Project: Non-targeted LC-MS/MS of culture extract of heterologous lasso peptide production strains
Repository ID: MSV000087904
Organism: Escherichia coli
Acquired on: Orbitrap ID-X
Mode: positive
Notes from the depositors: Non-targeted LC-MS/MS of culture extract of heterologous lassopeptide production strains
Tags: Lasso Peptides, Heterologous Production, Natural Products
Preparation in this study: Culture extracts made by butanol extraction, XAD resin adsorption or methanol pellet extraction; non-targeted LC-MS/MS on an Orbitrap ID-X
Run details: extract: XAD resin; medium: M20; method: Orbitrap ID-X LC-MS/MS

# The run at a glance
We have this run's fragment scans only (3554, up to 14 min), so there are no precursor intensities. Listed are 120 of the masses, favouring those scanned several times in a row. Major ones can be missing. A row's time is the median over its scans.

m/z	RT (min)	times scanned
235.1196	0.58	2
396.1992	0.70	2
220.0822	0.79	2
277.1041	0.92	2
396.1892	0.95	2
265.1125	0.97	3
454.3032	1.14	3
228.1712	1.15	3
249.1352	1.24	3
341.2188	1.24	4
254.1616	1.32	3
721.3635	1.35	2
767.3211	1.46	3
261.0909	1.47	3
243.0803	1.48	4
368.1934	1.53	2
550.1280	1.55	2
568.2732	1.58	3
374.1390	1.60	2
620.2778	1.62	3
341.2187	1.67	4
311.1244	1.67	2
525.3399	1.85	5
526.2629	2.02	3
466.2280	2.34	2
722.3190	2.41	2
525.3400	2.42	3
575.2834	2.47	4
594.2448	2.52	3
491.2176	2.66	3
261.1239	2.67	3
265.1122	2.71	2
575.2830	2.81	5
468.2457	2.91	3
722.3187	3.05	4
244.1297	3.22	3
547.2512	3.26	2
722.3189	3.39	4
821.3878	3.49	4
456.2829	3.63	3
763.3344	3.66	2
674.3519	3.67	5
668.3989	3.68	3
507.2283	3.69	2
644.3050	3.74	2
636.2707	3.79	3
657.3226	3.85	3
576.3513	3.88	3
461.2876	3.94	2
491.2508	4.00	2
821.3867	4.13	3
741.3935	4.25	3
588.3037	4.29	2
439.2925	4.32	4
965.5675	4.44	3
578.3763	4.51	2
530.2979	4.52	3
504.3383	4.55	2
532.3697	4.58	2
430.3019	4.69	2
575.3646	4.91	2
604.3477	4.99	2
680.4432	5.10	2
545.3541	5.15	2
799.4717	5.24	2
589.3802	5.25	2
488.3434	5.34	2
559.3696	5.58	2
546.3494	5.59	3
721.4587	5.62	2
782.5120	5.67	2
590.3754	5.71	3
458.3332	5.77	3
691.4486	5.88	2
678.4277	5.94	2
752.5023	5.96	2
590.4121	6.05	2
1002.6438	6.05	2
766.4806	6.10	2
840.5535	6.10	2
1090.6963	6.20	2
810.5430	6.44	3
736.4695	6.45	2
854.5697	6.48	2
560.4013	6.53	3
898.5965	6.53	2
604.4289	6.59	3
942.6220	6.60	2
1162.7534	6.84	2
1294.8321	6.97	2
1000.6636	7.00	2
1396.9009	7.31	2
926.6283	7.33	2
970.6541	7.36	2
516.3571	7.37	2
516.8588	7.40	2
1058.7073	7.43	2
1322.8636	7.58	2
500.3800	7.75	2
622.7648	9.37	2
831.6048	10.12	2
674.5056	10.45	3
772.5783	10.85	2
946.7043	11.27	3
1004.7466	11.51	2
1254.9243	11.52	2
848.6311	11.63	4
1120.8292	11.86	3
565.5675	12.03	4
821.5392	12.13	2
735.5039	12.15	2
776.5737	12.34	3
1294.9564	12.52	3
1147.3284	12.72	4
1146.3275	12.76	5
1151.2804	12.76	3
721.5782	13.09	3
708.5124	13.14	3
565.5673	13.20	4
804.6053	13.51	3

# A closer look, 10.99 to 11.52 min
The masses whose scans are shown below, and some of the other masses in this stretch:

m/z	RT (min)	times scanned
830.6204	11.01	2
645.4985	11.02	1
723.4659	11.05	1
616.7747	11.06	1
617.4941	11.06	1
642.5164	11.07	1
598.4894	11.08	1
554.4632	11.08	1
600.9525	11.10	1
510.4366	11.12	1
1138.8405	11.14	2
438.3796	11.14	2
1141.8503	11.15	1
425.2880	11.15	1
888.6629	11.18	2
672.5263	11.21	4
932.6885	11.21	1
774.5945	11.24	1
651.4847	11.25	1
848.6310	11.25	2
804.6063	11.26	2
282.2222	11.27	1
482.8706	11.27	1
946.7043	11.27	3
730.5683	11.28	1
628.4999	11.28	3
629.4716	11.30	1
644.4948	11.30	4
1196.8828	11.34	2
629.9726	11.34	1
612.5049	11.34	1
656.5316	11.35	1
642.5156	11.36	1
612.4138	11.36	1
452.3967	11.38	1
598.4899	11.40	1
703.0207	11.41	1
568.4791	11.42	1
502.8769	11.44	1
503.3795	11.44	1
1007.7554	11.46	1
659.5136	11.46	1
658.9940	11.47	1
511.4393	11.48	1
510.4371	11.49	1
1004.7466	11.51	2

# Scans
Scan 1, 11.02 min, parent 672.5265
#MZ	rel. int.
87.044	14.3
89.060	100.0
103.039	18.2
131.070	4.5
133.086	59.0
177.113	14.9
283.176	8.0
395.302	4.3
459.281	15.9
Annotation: Ion C34H74NO11+, likely [M+NH4]+ of C34H70O11; structure open. Class: Organooxygen compounds.
Peaks:
- 459.281 C20H43O11+
- 395.302 C20H43O7+
- 283.176 C12H27O7+
- 177.113 C8H17O4+
- 131.070 C6H11O3+
- 103.039 C4H7O3+
- 89.060 C4H9O2+
- 87.044 C4H7O2+
Structure candidates for C34H70O11 [M+NH4]+, most likely first:
- CCCCCCCCCCCCCCOCCOCCOCCOCCOCCOCCOCCOCCOCCOCCO: 0.28
- CCCCCCCCCCCCC(C)OCCOCCOCCOCCOCCOCCOCCOCCOCCOCCO (in silico): 0.05
- other: 0.67

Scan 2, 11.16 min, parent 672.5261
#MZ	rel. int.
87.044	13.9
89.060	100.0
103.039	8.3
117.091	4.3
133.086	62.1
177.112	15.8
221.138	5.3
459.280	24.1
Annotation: Ion C34H74NO11+, likely [M+NH4]+ of C34H70O11; structure open. Class: Organooxygen compounds.
Peaks:
- 459.280 C20H43O11+
- 221.138 C10H21O5+
- 177.112 C8H17O4+
- 117.091 C6H13O2+
- 103.039 C4H7O3+
- 89.060 C4H9O2+
- 87.044 C4H7O2+
Structure candidates for C34H70O11 [M+NH4]+, most likely first:
- CCCCCCCCCCCCCCOCCOCCOCCOCCOCCOCCOCCOCCOCCOCCO: 0.28
- CCCCCCCCCCCCC(C)OCCOCCOCCOCCOCCOCCOCCOCCOCCOCCO (in silico): 0.05
- other: 0.67

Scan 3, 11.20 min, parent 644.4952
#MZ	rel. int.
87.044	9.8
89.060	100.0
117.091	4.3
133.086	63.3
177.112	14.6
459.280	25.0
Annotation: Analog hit: Polidocanol | CCCCCCCCCCCCOCCOCCOCCOCCOCCOCCOCCOCCOCCO | [M+NH4]+ | delta +44.0262 | +C2H4O. Formula C32H66O11, [M+NH4]+. Treat the relationship as a lead only.
Peaks:
- 459.280 C20H43O11+
- 177.112 C8H17O4+
- 117.091 C6H13O2+
- 89.060 C4H9O2+
- 87.044 C4H7O2+

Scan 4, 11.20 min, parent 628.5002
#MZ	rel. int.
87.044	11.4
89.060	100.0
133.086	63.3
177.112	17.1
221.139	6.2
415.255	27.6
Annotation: Ion C32H70NO10+, likely [M+NH4]+ of C32H66O10; structure open. Class: Organooxygen compounds.
Peaks:
- 415.255 C18H39O10+
- 221.139 C10H21O5+
- 177.112 C8H17O4+
- 89.060 C4H9O2+
- 87.044 C4H7O2+
Structure candidates for C32H66O10 [M+NH4]+, most likely first:
- CCCCCCCCCCCCCCOCCOCCOCCOCCOCCOCCOCCOCCOCCO: 0.50
- other: 0.50

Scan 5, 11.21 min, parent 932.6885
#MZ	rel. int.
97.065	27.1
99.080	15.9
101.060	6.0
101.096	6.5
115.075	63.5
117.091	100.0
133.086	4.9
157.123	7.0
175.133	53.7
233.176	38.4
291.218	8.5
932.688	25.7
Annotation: Fragments with one fitting formula: 157.123 C9H17O2+, 117.091 C6H13O2+, 115.075 C6H11O2+, 101.096 C6H13O+, 101.060 C5H9O2+, 99.080 C6H11O+, 97.065 C6H9O+.

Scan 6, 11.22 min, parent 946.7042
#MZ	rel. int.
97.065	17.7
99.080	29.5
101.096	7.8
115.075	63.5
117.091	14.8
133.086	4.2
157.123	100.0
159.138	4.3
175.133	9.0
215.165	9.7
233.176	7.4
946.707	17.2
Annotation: Tentative composition C48H100NO16+.
Peaks:
- 946.707 C48H100NO16+ precursor
- 233.176 C12H25O4+
- 215.165 C12H23O3+
- 175.133 C9H19O3+
- 159.138 C9H19O2+
- 157.123 C9H17O2+
- 117.091 C6H13O2+
- 115.075 C6H11O2+
- 101.096 C6H13O+
- 99.080 C6H11O+
- 97.065 C6H9O+
Structure candidates for C48H96O16 [M+NH4]+, most likely first:
- C=CCOCC(C)OCC(C)OCC(C)OCC(C)OCC(C)OCC(C)OCC(C)OCC(C)OCC(C)OCC(C)OCC(C)OCC(C)OCC(C)OCC(C)OCC(C)O (in silico): 0.10
- C=CCOC(C)COC(C)COC(C)COC(C)COC(C)COC(C)COC(C)COC(C)COC(C)COC(C)COC(C)COC(C)COC(C)COC(C)COC(C)CO (in silico): 0.04
- other: 0.86

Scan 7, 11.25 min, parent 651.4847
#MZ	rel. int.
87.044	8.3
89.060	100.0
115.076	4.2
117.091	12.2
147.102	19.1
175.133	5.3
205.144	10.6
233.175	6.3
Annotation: Formula candidates: C38H67O8+ 0.84. If right, neutral C38H66O8, [M+H]+. Under C38H67O8+: assigned ions: 233.175 C12H25O4+, 205.144 C10H21O4+, 175.133 C9H19O3+, 147.102 C7H15O3+, 117.091 C6H13O2+, 115.076 C6H11O2+, 87.044 C4H7O2+.

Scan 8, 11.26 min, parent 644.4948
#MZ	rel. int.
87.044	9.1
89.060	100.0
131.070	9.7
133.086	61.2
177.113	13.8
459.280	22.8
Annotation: Ion C32H70NO11+, likely [M+NH4]+ of C32H66O11; structure open. Class: Organooxygen compounds.
Peaks:
- 459.280 C20H43O11+
- 177.113 C8H17O4+
- 131.070 C6H11O3+
- 89.060 C4H9O2+
- 87.044 C4H7O2+
Structure candidates for C32H66O11 [M+NH4]+, most likely first:
- CCCCCCCCCCCCOCCOCCOCCOCCOCCOCCOCCOCCOCCOCCO: 0.37
- CC(C)CC(C)CC(CC(C)C)OCCOCCOCCOCCOCCOCCOCCOCCOCCOCCO: 0.06
- CCCCCCCCCCC(C)OCCOCCOCCOCCOCCOCCOCCOCCOCCOCCO (in silico): 0.04
- other: 0.53

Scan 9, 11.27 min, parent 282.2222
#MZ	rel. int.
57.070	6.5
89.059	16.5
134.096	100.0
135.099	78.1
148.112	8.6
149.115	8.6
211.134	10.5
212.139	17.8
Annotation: Ion C20H28N+, likely [M+H]+ of C20H27N; structure open. Some main peaks are unassigned, so the spectrum may be mixed.

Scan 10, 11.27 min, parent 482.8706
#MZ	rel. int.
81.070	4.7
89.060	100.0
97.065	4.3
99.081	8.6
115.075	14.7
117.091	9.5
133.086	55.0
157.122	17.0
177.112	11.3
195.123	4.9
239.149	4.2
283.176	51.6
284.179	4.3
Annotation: Fragments with one fitting formula: 157.122 C9H17O2+, 117.091 C6H13O2+, 115.075 C6H11O2+, 99.081 C6H11O+, 89.060 C4H9O2+.

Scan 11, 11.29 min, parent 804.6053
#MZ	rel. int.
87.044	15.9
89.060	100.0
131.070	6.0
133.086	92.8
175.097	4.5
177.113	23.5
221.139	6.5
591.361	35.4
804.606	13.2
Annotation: Tentative composition C40H86NO14+. Class: Organooxygen compounds.
Peaks:
- 804.606 C40H86NO14+ precursor
- 591.361 C26H55O14+
- 221.139 C10H21O5+
- 177.113 C8H17O4+
- 175.097 C8H15O4+
- 131.070 C6H11O3+
- 89.060 C4H9O2+
- 87.044 C4H7O2+
Structure candidates for C40H82O14 [M+NH4]+, most likely first:
- CCCCCCCCCCCCCCOCCOCCOCCOCCOCCOCCOCCOCCOCCOCCOCCOCCOCCO: 0.42
- other: 0.58

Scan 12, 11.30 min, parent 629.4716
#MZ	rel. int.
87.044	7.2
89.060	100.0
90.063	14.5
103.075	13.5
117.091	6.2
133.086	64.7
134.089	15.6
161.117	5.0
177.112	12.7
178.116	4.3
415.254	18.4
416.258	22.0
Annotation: Fragments with one fitting formula: 161.117 C8H17O3+, 117.091 C6H13O2+, 103.075 C5H11O2+, 89.060 C4H9O2+, 87.044 C4H7O2+.

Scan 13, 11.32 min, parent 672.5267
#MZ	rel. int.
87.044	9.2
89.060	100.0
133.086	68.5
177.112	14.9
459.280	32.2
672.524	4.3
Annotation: Ion C34H74NO11+, likely [M+NH4]+ of C34H70O11; structure open. Class: Organooxygen compounds.
Peaks:
- 672.524 C34H74NO11+ precursor
- 459.280 C20H43O11+
- 177.112 C8H17O4+
- 89.060 C4H9O2+
- 87.044 C4H7O2+
Structure candidates for C34H70O11 [M+NH4]+, most likely first:
- CCCCCCCCCCCCCCOCCOCCOCCOCCOCCOCCOCCOCCOCCOCCO: 0.28
- CCCCCCCCCCCCC(C)OCCOCCOCCOCCOCCOCCOCCOCCOCCOCCO (in silico): 0.05
- other: 0.67

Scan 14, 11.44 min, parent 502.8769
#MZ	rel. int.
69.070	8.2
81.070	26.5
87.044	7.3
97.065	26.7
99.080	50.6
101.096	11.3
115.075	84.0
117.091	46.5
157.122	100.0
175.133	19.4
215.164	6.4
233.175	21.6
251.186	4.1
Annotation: Fragments with one fitting formula: 157.122 C9H17O2+, 117.091 C6H13O2+, 115.075 C6H11O2+, 101.096 C6H13O+, 99.080 C6H11O+, 97.065 C6H9O+, 87.044 C4H7O2+, 81.070 C6H9+, 69.070 C5H9+.

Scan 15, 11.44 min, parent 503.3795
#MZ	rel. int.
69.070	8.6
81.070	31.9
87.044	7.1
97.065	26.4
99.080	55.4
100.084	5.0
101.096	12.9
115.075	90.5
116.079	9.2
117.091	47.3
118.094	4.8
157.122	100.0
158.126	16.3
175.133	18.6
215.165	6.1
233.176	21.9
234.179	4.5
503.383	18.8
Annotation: Fragments with one fitting formula: 157.122 C9H17O2+, 117.091 C6H13O2+, 115.075 C6H11O2+, 101.096 C6H13O+, 99.080 C6H11O+, 97.065 C6H9O+, 87.044 C4H7O2+, 81.070 C6H9+, 69.070 C5H9+.

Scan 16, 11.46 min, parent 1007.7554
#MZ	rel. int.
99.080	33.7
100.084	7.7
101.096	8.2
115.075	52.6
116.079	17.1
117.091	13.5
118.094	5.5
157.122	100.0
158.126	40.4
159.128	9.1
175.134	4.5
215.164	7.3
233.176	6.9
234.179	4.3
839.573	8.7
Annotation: Fragments with one fitting formula: 157.122 C9H17O2+, 117.091 C6H13O2+, 115.075 C6H11O2+, 101.096 C6H13O+, 99.080 C6H11O+.

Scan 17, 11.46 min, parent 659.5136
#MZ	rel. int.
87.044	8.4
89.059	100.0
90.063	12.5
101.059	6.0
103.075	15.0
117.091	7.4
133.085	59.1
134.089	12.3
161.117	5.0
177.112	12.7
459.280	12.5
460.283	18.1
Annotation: Fragments with one fitting formula: 89.059 C4H9O2+, 87.044 C4H7O2+.

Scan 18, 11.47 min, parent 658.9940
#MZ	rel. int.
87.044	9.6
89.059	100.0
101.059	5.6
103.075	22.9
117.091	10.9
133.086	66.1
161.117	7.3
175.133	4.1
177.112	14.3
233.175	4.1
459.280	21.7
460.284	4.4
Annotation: Fragments with one fitting formula: 89.059 C4H9O2+, 87.044 C4H7O2+.

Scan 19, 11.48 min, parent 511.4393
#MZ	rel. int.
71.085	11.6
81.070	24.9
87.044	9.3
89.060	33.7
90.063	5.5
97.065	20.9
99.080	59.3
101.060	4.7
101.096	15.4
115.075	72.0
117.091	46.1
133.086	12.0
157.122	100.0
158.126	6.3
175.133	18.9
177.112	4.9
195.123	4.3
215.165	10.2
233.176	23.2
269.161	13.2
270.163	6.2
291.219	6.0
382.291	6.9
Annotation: Fragments with one fitting formula: 157.122 C9H17O2+, 117.091 C6H13O2+, 115.075 C6H11O2+, 101.096 C6H13O+, 99.080 C6H11O+, 97.065 C6H9O+, 89.060 C4H9O2+, 87.044 C4H7O2+, 81.070 C6H9+, 71.085 C5H11+.

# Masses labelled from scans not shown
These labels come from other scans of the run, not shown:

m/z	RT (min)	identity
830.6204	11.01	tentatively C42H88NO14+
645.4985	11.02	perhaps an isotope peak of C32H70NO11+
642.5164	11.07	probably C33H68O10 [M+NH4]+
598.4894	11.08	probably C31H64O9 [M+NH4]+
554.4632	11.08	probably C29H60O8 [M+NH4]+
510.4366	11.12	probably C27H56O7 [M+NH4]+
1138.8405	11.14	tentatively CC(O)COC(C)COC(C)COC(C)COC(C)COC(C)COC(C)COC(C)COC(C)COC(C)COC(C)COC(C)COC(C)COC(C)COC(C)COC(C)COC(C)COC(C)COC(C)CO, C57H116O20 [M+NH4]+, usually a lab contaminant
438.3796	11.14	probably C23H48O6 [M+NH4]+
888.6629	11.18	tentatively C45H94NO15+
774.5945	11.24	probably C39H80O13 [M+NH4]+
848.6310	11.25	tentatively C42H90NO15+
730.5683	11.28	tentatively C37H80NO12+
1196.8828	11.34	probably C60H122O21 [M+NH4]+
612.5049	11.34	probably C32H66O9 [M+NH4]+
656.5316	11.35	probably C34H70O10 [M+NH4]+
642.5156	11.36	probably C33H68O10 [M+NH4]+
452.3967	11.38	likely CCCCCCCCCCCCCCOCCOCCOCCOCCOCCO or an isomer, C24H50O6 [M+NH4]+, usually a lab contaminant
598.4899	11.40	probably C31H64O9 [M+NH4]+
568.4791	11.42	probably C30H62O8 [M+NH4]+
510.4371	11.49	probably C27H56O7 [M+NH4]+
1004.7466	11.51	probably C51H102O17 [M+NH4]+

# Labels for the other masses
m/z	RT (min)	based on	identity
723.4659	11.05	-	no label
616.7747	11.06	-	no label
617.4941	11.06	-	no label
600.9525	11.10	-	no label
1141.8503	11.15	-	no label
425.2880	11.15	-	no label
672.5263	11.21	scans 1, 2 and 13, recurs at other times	probably C34H70O11 [M+NH4]+ (perhaps background, or a peak's tail)
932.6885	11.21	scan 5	no label
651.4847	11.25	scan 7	no label
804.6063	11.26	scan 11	tentatively C40H86NO14+
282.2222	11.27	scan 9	probably C20H27N [M+H]+ (the spectrum may be mixed)
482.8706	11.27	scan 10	no label
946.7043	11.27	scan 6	tentatively C48H100NO16+
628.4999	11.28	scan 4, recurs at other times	probably C32H66O10 [M+NH4]+ (perhaps background, or a peak's tail)
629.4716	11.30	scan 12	no label
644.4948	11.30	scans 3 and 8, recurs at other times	probably C32H66O11 [M+NH4]+ (perhaps background, or a peak's tail)
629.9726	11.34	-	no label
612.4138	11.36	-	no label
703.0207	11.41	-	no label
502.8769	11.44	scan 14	no label
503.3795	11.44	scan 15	no label
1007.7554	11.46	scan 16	no label
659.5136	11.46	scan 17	no label
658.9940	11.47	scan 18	no label
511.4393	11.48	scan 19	no label